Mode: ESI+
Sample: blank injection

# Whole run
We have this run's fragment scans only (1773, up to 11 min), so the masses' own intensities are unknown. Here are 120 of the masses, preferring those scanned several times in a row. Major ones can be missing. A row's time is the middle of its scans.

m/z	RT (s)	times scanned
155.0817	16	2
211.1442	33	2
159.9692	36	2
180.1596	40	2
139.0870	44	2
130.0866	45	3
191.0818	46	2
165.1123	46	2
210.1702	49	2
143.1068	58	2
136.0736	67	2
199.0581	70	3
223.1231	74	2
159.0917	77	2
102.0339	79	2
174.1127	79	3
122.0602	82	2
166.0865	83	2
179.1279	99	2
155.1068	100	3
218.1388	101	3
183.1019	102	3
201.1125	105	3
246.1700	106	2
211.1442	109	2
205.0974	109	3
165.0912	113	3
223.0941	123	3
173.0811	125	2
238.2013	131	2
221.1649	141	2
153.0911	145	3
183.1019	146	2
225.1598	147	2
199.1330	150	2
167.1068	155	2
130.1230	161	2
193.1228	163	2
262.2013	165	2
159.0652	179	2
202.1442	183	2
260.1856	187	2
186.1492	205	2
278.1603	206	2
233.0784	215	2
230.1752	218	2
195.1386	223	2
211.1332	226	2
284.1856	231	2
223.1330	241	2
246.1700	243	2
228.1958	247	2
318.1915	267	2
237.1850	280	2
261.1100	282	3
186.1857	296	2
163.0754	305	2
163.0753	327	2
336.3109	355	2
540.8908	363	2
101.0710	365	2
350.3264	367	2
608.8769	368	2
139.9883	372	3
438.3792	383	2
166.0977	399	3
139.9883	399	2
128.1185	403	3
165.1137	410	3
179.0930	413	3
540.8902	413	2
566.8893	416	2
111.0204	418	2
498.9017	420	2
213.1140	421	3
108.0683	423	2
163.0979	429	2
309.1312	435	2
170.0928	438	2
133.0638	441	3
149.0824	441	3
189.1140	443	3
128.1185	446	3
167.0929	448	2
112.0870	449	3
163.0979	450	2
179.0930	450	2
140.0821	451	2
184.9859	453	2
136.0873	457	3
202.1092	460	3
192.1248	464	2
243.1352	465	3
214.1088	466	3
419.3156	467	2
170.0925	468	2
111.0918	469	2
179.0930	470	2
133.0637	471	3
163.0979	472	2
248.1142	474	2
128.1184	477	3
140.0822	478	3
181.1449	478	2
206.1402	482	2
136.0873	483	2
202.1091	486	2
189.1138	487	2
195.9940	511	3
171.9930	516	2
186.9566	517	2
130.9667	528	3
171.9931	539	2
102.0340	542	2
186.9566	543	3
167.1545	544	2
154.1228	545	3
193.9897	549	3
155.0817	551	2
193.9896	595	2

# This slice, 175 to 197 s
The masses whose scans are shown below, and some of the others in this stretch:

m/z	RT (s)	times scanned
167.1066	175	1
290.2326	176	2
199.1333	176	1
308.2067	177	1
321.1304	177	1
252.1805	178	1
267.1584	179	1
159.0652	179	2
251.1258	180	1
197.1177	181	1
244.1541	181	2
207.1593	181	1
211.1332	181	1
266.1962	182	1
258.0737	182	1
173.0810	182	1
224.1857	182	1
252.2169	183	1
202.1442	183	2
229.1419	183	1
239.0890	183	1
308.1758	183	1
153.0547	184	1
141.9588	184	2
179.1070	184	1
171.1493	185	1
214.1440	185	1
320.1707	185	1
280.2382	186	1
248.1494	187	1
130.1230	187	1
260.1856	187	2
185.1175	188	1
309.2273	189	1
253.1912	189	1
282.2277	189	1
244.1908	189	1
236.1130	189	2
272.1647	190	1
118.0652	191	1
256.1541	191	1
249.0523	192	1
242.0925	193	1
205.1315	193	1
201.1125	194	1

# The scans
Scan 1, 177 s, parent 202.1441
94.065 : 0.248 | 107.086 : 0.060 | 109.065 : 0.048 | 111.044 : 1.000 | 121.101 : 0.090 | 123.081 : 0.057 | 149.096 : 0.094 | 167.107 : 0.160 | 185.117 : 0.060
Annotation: The ion is C10H20NO3+. Confidence 0.99.
Peak assignments: 107.086 = C8H11+ | 109.065 = C7H9O+ | 111.044 = C6H7O2+ | 121.101 = C9H13+ | 123.081 = C8H11O+ | 149.096 = C10H13O+ loss of 2 H2O + NH3 | 167.107 = C10H15O2+ loss of H2O + NH3 | 185.117 = C10H17O3+ loss of NH3

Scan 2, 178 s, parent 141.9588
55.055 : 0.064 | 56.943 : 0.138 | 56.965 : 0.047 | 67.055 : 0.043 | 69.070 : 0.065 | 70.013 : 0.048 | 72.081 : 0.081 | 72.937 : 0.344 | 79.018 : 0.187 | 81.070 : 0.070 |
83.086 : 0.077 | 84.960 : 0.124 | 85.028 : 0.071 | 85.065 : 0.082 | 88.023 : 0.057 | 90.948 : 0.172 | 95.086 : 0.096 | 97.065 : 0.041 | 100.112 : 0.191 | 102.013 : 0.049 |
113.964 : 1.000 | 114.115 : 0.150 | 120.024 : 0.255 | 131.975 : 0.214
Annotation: Reads as inorganic or metal-containing ion. Confidence 0.80.

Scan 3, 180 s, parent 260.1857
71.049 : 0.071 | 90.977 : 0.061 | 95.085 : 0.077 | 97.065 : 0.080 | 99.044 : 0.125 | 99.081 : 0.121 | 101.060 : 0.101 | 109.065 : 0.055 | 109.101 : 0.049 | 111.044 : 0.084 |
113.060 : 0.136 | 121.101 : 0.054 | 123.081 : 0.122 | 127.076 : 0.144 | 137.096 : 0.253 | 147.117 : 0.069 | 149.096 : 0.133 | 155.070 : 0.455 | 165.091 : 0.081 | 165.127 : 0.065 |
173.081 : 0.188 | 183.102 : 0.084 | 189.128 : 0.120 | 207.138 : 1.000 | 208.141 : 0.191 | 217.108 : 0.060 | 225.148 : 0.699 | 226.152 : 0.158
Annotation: Likely formula C13H22O4 ([M+NH4]+, ion C13H26NO4+). Confidence 0.93.
Peak assignments: 71.049 = C4H7O+ | 95.085 = C7H11+ | 97.065 = C6H9O+ | 99.044 = C5H7O2+ | 99.081 = C6H11O+ | 101.060 = C5H9O2+ | 109.065 = C7H9O+ | 109.101 = C8H13+ | 111.044 = C6H7O2+ | 113.060 = C6H9O2+ | 121.101 = C9H13+ | 123.081 = C8H11O+ | 127.076 = C7H11O2+ | 137.096 = C9H13O+ | 147.117 = C11H15+ | 149.096 = C10H13O+ | 165.091 = C10H13O2+ | 165.127 = C11H17O+ | 173.081 = C8H13O4+ loss of C5H13N | 183.102 = C10H15O3+ | 189.128 = C13H17O+ | 207.138 = C13H19O2+ loss of 2 H2O + NH3 | 225.148 = C13H21O3+ loss of H2O + NH3

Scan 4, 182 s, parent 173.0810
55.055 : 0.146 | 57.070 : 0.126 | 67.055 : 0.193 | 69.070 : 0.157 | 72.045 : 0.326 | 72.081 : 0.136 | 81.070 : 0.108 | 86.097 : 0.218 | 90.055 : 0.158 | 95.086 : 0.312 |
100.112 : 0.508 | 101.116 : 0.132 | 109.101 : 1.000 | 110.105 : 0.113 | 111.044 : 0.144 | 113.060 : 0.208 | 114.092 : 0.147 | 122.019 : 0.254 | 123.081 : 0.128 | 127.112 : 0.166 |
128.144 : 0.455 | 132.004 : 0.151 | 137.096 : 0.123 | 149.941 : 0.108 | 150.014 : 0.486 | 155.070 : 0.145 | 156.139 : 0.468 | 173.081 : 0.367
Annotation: Precursor loses H2O to 155.070, C2H4O2 to 113.060. Low-mass fragments fit 155.070 C8H11O3+, 123.081 C8H11O+, 113.060 C6H9O2+, 111.044 C6H7O2+, 95.086 C7H11+, 81.070 C6H9+, 69.070 C5H9+, 67.055 C5H7+, 57.070 C4H9+, 55.055 C4H7+.

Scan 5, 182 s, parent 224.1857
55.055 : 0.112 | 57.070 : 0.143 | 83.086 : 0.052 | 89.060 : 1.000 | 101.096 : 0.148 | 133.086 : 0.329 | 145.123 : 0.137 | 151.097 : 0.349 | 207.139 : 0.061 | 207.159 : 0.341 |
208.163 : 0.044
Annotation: Triethylene glycol monobutyl ether, CCCCOCCOCCOCCO; C10H22O4, [M+NH4]+. No standard was run. Confidence 0.96. Class: Organooxygen compounds.
Peak assignments: 55.055 = C4H7+ | 57.070 = C4H9+ (*CCCC) | 83.086 = C6H11+ | 89.060 = C4H9O2+ (*CCOCCO) | 101.096 = C6H13O+ (*CCOCCCC) | 145.123 = C8H17O2+ (*CCOCCOCCCC) | 151.097 = C6H15O4+ (*OCCOCCOCCO) | 207.159 = C10H23O4+ loss of NH3
Chance of each structure for C10H22O4 [M+NH4]+: Triethylene glycol monobutyl ether, CCCCOCCOCCOCCO: 0.96 | none of these: 0.04

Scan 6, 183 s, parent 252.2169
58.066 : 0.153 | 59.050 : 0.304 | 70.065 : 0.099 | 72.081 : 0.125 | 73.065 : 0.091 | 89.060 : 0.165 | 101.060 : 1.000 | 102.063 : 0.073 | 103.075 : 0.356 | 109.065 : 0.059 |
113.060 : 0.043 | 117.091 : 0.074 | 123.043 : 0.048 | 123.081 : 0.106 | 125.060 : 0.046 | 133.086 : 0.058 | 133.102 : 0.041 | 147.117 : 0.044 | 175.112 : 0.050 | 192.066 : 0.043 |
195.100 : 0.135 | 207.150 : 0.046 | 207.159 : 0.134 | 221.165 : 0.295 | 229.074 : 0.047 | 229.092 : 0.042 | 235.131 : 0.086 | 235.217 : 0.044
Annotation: Precursor loses C2H7N to 207.159.

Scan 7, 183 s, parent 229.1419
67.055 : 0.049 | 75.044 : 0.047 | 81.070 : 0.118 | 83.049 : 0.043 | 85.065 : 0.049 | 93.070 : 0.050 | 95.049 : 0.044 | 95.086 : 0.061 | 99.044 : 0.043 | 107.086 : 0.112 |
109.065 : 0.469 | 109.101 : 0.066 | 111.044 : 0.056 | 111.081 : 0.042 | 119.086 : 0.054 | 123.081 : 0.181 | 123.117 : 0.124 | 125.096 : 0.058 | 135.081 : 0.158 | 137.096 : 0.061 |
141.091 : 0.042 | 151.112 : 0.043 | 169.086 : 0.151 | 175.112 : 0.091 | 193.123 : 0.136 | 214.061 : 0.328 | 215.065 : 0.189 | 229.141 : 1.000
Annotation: Appears at about the same time as scan 5, and together they fit one molecule, C10H22O4, as [M+NH4]+ there and [M+Na]+ here. From this scan alone: Low-mass fragments fit 151.112 C10H15O+, 141.091 C8H13O2+, 137.096 C9H13O+, 125.096 C8H13O+, 123.117 C9H15+, 123.081 C8H11O+, 111.081 C7H11O+, 111.044 C6H7O2+, 109.101 C8H13+, 109.065 C7H9O+, 107.086 C8H11+, 99.044 C5H7O2+, 95.086 C7H11+, 93.070 C7H9+, 85.065 C5H9O+, 83.049 C5H7O+, 81.070 C6H9+, 75.044 C3H7O2+, 67.055 C5H7+.

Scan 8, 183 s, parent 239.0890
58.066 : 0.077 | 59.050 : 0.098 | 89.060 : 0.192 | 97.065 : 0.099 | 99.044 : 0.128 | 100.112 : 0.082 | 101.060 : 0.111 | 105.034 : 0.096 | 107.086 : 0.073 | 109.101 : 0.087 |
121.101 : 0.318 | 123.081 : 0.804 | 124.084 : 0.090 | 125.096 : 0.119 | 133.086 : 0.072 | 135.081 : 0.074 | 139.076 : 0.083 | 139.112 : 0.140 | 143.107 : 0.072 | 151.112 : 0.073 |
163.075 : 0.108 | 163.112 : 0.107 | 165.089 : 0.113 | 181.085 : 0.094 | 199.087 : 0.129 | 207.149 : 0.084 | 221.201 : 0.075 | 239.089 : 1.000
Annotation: Best ion formula, uncertain: C10H16NaO5+. Another ion of the same compound would help confirm this. Confidence 0.77.
Peak assignments: 59.050 = C3H7O+ | 89.060 = C4H9O2+ | 97.065 = C6H9O+ | 99.044 = C5H7O2+ | 101.060 = C5H9O2+ | 105.034 = C7H5O+ | 107.086 = C8H11+ | 109.101 = C8H13+ | 121.101 = C9H13+ | 123.081 = C8H11O+ | 125.096 = C8H13O+ | 133.086 = C6H13O3+ | 135.081 = C9H11O+ | 139.076 = C8H11O2+ | 143.107 = C8H15O2+ loss of C2HNaO3 | 163.075 = C10H11O2+ | 165.089 = C8H14NaO2+ loss of C2H2O3 | 181.085 = C10H13O3+ | 239.089 = C10H16NaO5+ precursor

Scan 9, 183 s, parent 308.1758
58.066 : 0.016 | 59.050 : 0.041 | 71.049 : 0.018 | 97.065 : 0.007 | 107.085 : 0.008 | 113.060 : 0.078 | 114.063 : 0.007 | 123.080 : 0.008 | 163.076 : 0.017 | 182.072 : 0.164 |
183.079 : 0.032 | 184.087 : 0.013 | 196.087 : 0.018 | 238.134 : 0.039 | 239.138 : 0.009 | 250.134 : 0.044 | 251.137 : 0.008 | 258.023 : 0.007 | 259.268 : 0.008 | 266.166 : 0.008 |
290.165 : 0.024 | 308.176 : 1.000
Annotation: Likely formula C19H21N3O ([M+H]+, ion C19H22N3O+). Confidence 0.81.
Peak assignments: 58.066 = C3H8N+ | 59.050 = C3H7O+ | 71.049 = C4H7O+ | 97.065 = C6H9O+ | 107.085 = C8H11+ | 123.080 = C8H11O+ | 182.072 = C11H8N3+ | 183.079 = C11H9N3+• | 184.087 = C11H10N3+ | 196.087 = C12H10N3+ | 238.134 = C15H16N3+ loss of C4H6O | 250.134 = C16H16N3+ loss of C3H6O | 266.166 = C17H20N3+ loss of C2H2O | 290.165 = C19H20N3+ loss of H2O | 308.176 = C19H22N3O+ precursor

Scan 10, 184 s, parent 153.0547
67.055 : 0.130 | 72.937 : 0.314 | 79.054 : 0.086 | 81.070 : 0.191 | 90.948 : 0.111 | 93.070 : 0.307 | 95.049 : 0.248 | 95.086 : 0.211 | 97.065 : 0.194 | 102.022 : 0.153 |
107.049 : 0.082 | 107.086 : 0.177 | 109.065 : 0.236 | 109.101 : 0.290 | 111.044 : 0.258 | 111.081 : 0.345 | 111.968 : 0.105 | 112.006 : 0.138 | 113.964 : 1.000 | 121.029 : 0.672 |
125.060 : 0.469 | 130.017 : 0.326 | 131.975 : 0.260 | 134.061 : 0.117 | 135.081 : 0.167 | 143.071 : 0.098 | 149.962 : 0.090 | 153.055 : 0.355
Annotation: The ion is C8H9O3+.

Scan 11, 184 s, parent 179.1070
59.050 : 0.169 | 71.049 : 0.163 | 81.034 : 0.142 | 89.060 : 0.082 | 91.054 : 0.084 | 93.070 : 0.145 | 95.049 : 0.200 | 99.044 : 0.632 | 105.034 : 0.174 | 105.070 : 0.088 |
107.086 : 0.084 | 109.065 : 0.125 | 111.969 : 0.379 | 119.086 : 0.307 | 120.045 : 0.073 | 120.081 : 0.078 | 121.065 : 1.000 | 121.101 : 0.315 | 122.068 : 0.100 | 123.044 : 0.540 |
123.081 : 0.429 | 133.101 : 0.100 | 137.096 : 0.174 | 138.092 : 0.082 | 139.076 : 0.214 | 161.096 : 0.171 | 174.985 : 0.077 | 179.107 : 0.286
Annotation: The ion is C11H15O2+. Confidence 0.99.
Peak assignments: 59.050 = C3H7O+ | 71.049 = C4H7O+ | 81.034 = C5H5O+ loss of C6H10O | 91.054 = C7H7+ loss of C4H8O2 | 93.070 = C7H9+ loss of C4H6O2 | 95.049 = C6H7O+ loss of C5H8O | 99.044 = C5H7O2+ loss of C6H8 | 105.034 = C7H5O+ loss of C4H10O | 105.070 = C8H9+ loss of C3H6O2 | 107.086 = C8H11+ loss of C3H4O2 | 109.065 = C7H9O+ loss of C4H6O | 119.086 = C9H11+ loss of C2H4O2 | 121.065 = C8H9O+ loss of C3H6O | 121.101 = C9H13+ loss of C2H2O2 | 123.044 = C7H7O2+ loss of C4H8 | 123.081 = C8H11O+ loss of C3H4O | 133.101 = C10H13+ loss of CH2O2 | 137.096 = C9H13O+ loss of C2H2O | 139.076 = C8H11O2+ loss of C3H4 | 161.096 = C11H13O+ loss of H2O | 179.107 = C11H15O2+ precursor

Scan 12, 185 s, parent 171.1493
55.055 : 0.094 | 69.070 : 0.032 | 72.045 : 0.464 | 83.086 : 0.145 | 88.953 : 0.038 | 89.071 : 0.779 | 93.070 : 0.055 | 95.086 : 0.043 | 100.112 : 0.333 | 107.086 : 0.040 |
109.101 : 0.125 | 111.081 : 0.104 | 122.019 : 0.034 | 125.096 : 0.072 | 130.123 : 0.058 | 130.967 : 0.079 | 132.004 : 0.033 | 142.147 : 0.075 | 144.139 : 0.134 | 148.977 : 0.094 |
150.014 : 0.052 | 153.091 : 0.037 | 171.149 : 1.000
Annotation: Likely formula C9H18N2O ([M+H]+, ion C9H19N2O+). Confidence 0.92.
Peak assignments: 55.055 = C4H7+ | 69.070 = C5H9+ | 72.045 = C3H6NO+ loss of C6H13N | 83.086 = C6H11+ loss of C3H8N2O | 89.071 = C3H9N2O+ loss of C6H10 | 93.070 = C7H9+ | 95.086 = C7H11+ loss of C2H8N2O | 100.112 = C6H14N+ loss of C3H5NO | 107.086 = C8H11+ | 109.101 = C8H13+ loss of CH6N2O | 111.081 = C7H11O+ loss of C2H8N2 | 125.096 = C8H13O+ loss of CH6N2 | 130.123 = C7H16NO+ loss of C2H3N | 144.139 = C8H18NO+ loss of HCN | 171.149 = C9H19N2O+ precursor
Chance of each structure for C9H18N2O [M+H]+: 3-Cyclohexyl-1,1-dimethylurea, CN(C)C(=O)NC1CCCCC1: 0.25 | none of these: 0.75

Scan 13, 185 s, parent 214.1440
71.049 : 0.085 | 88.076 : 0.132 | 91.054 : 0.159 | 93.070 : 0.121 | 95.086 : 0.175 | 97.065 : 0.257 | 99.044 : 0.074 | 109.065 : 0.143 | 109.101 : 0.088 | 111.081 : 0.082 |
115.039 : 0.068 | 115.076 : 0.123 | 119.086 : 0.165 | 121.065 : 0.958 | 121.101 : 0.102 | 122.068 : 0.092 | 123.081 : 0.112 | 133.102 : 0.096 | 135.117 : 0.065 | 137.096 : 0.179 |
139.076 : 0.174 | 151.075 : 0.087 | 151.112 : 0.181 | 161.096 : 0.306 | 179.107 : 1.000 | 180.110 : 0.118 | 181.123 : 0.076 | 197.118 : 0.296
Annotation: Likely formula C11H16O3 ([M+NH4]+, ion C11H20NO3+). Confidence 0.95.
Peak assignments: 71.049 = C4H7O+ | 91.054 = C7H7+ | 93.070 = C7H9+ | 95.086 = C7H11+ | 97.065 = C6H9O+ | 99.044 = C5H7O2+ | 109.065 = C7H9O+ | 109.101 = C8H13+ | 111.081 = C7H11O+ | 115.039 = C5H7O3+ loss of C6H13N | 115.076 = C6H11O2+ loss of C5H9NO | 119.086 = C9H11+ | 121.065 = C8H9O+ | 121.101 = C9H13+ loss of C2H7NO3 | 123.081 = C8H11O+ loss of C3H9NO2 | 133.102 = C10H13+ | 135.117 = C10H15+ loss of CH5NO3 | 137.096 = C9H13O+ loss of C2H7NO2 | 139.076 = C8H11O2+ loss of C3H9NO | 151.075 = C9H11O2+ | 151.112 = C10H15O+ loss of CH5NO2 | 161.096 = C11H13O+ loss of 2 H2O + NH3 | 179.107 = C11H15O2+ loss of H2O + NH3 | 197.118 = C11H17O3+ loss of NH3

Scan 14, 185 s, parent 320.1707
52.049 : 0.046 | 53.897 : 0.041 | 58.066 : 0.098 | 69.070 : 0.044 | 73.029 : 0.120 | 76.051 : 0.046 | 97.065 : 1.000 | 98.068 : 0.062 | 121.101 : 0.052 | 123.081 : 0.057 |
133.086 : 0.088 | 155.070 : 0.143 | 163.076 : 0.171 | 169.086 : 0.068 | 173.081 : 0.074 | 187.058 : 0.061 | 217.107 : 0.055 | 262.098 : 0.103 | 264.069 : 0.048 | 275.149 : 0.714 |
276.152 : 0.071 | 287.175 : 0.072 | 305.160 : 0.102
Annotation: Precursor loses CH3NO to 275.149. Formula candidates: C14H26NO7+, score 0.64. Assuming C14H26NO7+: fragments: 275.149 C13H23O6+, 217.107 C10H17O5+, 173.081 C8H13O4+, 169.086 C9H13O3+, 163.076 C10H11O2+, 155.070 C8H11O3+, 133.086 C6H13O3+, 123.081 C8H11O+, 121.101 C9H13+, 97.065 C6H9O+, 73.029 C3H5O2+, 69.070 C5H9+.

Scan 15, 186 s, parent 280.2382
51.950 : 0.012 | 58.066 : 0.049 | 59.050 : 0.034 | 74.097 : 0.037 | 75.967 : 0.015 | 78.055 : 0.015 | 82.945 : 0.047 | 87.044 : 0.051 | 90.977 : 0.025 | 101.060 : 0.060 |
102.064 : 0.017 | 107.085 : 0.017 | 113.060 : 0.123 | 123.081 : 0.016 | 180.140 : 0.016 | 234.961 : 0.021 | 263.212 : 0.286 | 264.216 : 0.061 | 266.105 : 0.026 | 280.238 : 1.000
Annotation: Precursor loses NH3 to 263.212. Low-mass fragments fit 123.081 C8H11O+, 107.085 C8H11+, 78.055 C2H8NO2+, 74.097 C4H12N+, 59.050 C3H7O+, 58.066 C3H8N+.

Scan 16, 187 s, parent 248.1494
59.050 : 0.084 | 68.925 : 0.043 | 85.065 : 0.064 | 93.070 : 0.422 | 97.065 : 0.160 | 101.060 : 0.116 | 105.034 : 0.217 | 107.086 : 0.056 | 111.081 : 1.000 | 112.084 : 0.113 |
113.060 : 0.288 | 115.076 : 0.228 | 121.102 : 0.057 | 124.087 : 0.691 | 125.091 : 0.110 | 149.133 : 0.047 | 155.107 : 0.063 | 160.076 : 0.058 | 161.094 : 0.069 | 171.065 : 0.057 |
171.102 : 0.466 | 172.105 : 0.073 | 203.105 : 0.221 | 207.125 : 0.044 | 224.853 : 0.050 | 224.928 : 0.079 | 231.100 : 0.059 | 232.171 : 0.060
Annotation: Likely formula C11H18O5 ([M+NH4]+, ion C11H22NO5+). This scan alone may not settle the call. Confidence 0.89.
Peak assignments: 59.050 = C3H7O+ | 85.065 = C5H9O+ | 93.070 = C7H9+ | 97.065 = C6H9O+ | 101.060 = C5H9O2+ | 105.034 = C7H5O+ | 107.086 = C8H11+ | 111.081 = C7H11O+ | 113.060 = C6H9O2+ | 115.076 = C6H11O2+ | 121.102 = C9H13+ | 155.107 = C9H15O2+ loss of C2H7NO3 | 160.076 = C10H10NO+ | 171.065 = C8H11O4+ | 171.102 = C9H15O3+ loss of C2H7NO2

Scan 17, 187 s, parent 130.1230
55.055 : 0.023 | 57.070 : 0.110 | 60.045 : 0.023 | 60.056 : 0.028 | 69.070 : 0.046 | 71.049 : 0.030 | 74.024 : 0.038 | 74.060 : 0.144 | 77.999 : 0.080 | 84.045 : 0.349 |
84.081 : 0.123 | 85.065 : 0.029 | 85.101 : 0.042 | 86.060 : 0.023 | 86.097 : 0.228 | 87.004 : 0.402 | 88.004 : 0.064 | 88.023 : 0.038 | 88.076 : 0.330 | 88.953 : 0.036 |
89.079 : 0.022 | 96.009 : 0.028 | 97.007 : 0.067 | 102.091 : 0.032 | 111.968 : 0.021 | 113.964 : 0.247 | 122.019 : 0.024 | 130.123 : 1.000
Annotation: Best ion formula, uncertain: C7H16NO+.

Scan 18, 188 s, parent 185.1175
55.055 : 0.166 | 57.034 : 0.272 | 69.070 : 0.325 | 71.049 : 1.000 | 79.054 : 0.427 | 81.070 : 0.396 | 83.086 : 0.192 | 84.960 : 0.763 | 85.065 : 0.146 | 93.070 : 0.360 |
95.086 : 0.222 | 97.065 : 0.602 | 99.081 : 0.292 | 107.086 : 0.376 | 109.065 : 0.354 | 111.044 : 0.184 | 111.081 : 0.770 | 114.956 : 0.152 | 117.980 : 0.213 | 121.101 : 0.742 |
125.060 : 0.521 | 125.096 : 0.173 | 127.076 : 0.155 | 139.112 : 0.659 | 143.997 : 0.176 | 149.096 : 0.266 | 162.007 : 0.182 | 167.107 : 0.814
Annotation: The ion is C10H17O3+. Confidence 0.99.
Peak assignments: 55.055 = C4H7+ | 57.034 = C3H5O+ | 69.070 = C5H9+ | 71.049 = C4H7O+ | 79.054 = C6H7+ | 81.070 = C6H9+ | 83.086 = C6H11+ | 85.065 = C5H9O+ | 93.070 = C7H9+ loss of C3H8O3 | 95.086 = C7H11+ loss of C3H6O3 | 97.065 = C6H9O+ loss of C4H8O2 | 99.081 = C6H11O+ loss of C4H6O2 | 107.086 = C8H11+ loss of C2H6O3 | 109.065 = C7H9O+ loss of C3H8O2 | 111.044 = C6H7O2+ loss of C4H10O | 111.081 = C7H11O+ loss of C3H6O2 | 121.101 = C9H13+ loss of CH2O2 + H2O | 125.060 = C7H9O2+ loss of C3H8O | 125.096 = C8H13O+ loss of C2H4O2 | 127.076 = C7H11O2+ loss of C3H6O | 139.112 = C9H15O+ loss of CH2O2 | 149.096 = C10H13O+ loss of 2 H2O | 167.107 = C10H15O2+ loss of H2O

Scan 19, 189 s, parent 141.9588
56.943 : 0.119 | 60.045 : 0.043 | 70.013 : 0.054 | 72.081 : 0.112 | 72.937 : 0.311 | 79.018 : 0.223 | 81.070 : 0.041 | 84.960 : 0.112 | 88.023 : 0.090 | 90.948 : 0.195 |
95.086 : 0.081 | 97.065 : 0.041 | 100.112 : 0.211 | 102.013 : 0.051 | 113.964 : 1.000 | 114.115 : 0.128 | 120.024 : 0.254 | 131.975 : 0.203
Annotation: Likely iron adduct ion: FeC3H4NO2+. Confidence 0.97.

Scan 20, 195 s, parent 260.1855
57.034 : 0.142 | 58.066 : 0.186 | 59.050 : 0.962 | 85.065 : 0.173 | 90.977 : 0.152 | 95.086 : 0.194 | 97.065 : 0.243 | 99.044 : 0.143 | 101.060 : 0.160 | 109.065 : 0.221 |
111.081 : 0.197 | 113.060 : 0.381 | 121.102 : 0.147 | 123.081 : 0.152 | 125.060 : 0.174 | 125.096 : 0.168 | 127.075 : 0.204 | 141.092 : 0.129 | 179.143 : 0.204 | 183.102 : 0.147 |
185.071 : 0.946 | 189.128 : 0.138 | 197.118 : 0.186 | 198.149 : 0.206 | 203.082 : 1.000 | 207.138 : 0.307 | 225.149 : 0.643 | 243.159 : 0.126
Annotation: Best ion formula, uncertain: C13H26NO4+. Confidence 0.57.
Peak assignments: 57.034 = C3H5O+ | 59.050 = C3H7O+ | 85.065 = C5H9O+ | 95.086 = C7H11+ | 97.065 = C6H9O+ | 99.044 = C5H7O2+ | 101.060 = C5H9O2+ | 109.065 = C7H9O+ | 111.081 = C7H11O+ | 113.060 = C6H9O2+ | 121.102 = C9H13+ | 123.081 = C8H11O+ | 125.060 = C7H9O2+ | 125.096 = C8H13O+ | 127.075 = C7H11O2+ | 141.092 = C8H13O2+ | 179.143 = C12H19O+ | 183.102 = C10H15O3+ | 189.128 = C13H17O+ | 197.118 = C11H17O3+ | 198.149 = C11H20NO2+ loss of C2H6O2 | 207.138 = C13H19O2+ loss of 2 H2O + NH3 | 225.149 = C13H21O3+ loss of H2O + NH3 | 243.159 = C13H23O4+ loss of NH3

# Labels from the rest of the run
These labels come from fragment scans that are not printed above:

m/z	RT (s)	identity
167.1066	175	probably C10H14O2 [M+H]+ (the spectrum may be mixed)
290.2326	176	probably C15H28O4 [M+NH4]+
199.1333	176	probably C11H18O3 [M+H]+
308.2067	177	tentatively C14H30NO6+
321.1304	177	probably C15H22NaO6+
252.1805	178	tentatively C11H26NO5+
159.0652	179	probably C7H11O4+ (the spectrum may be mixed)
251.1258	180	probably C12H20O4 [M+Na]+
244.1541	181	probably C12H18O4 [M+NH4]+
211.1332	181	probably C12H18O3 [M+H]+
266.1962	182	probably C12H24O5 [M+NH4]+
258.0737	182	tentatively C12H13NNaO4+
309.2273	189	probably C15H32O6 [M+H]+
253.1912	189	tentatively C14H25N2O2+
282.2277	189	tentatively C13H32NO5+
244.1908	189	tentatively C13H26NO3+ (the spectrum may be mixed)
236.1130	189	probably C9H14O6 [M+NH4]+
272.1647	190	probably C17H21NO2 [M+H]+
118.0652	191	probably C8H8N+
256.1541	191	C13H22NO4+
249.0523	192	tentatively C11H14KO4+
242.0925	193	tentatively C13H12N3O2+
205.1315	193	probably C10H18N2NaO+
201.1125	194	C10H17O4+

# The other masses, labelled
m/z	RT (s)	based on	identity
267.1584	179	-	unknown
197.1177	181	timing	probably [M+H]+ of the molecule that gives 214.1440 (C11H16O3)
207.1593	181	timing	probably [M+H]+ of the molecule that gives 224.1857 (Triethylene glycol monobutyl ether), usually a lab contaminant
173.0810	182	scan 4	unknown
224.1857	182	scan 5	Triethylene glycol monobutyl ether, C10H22O4 [M+NH4]+, usually a lab contaminant
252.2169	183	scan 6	unknown
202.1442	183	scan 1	C10H20NO3+
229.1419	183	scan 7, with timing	probably [M+Na]+ of the molecule that gives 224.1857 (Triethylene glycol monobutyl ether), usually a lab contaminant
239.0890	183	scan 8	tentatively C10H16NaO5+
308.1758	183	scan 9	probably C19H21N3O [M+H]+
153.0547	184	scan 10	probably C8H9O3+
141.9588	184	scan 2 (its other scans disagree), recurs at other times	probably an inorganic or metal-containing ion (perhaps background, or a peak's tail)
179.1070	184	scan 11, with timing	probably [M+H-H2O]+ of the molecule that gives 214.1440 (C11H16O3)
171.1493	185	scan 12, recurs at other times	probably C9H18N2O [M+H]+ (perhaps background, or a peak's tail)
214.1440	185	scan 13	probably C11H16O3 [M+NH4]+
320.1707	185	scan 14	unknown
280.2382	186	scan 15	unknown
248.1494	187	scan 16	probably C11H18O5 [M+NH4]+
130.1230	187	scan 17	tentatively C7H16NO+
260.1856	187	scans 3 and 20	probably C13H22O4 [M+NH4]+
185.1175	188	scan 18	C10H17O3+

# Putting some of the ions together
- At 182 s, 3 masses probably come from one molecule, Triethylene glycol monobutyl ether (C10H22O4), usually a lab contaminant: 224.1857 [M+NH4]+, 207.1593 [M+H]+ and 229.1419 [M+Na]+.
- At 185 s, 3 masses probably come from one molecule, C11H16O3: 214.1440 [M+NH4]+, 197.1177 [M+H]+ and 179.1070 [M+H-H2O]+.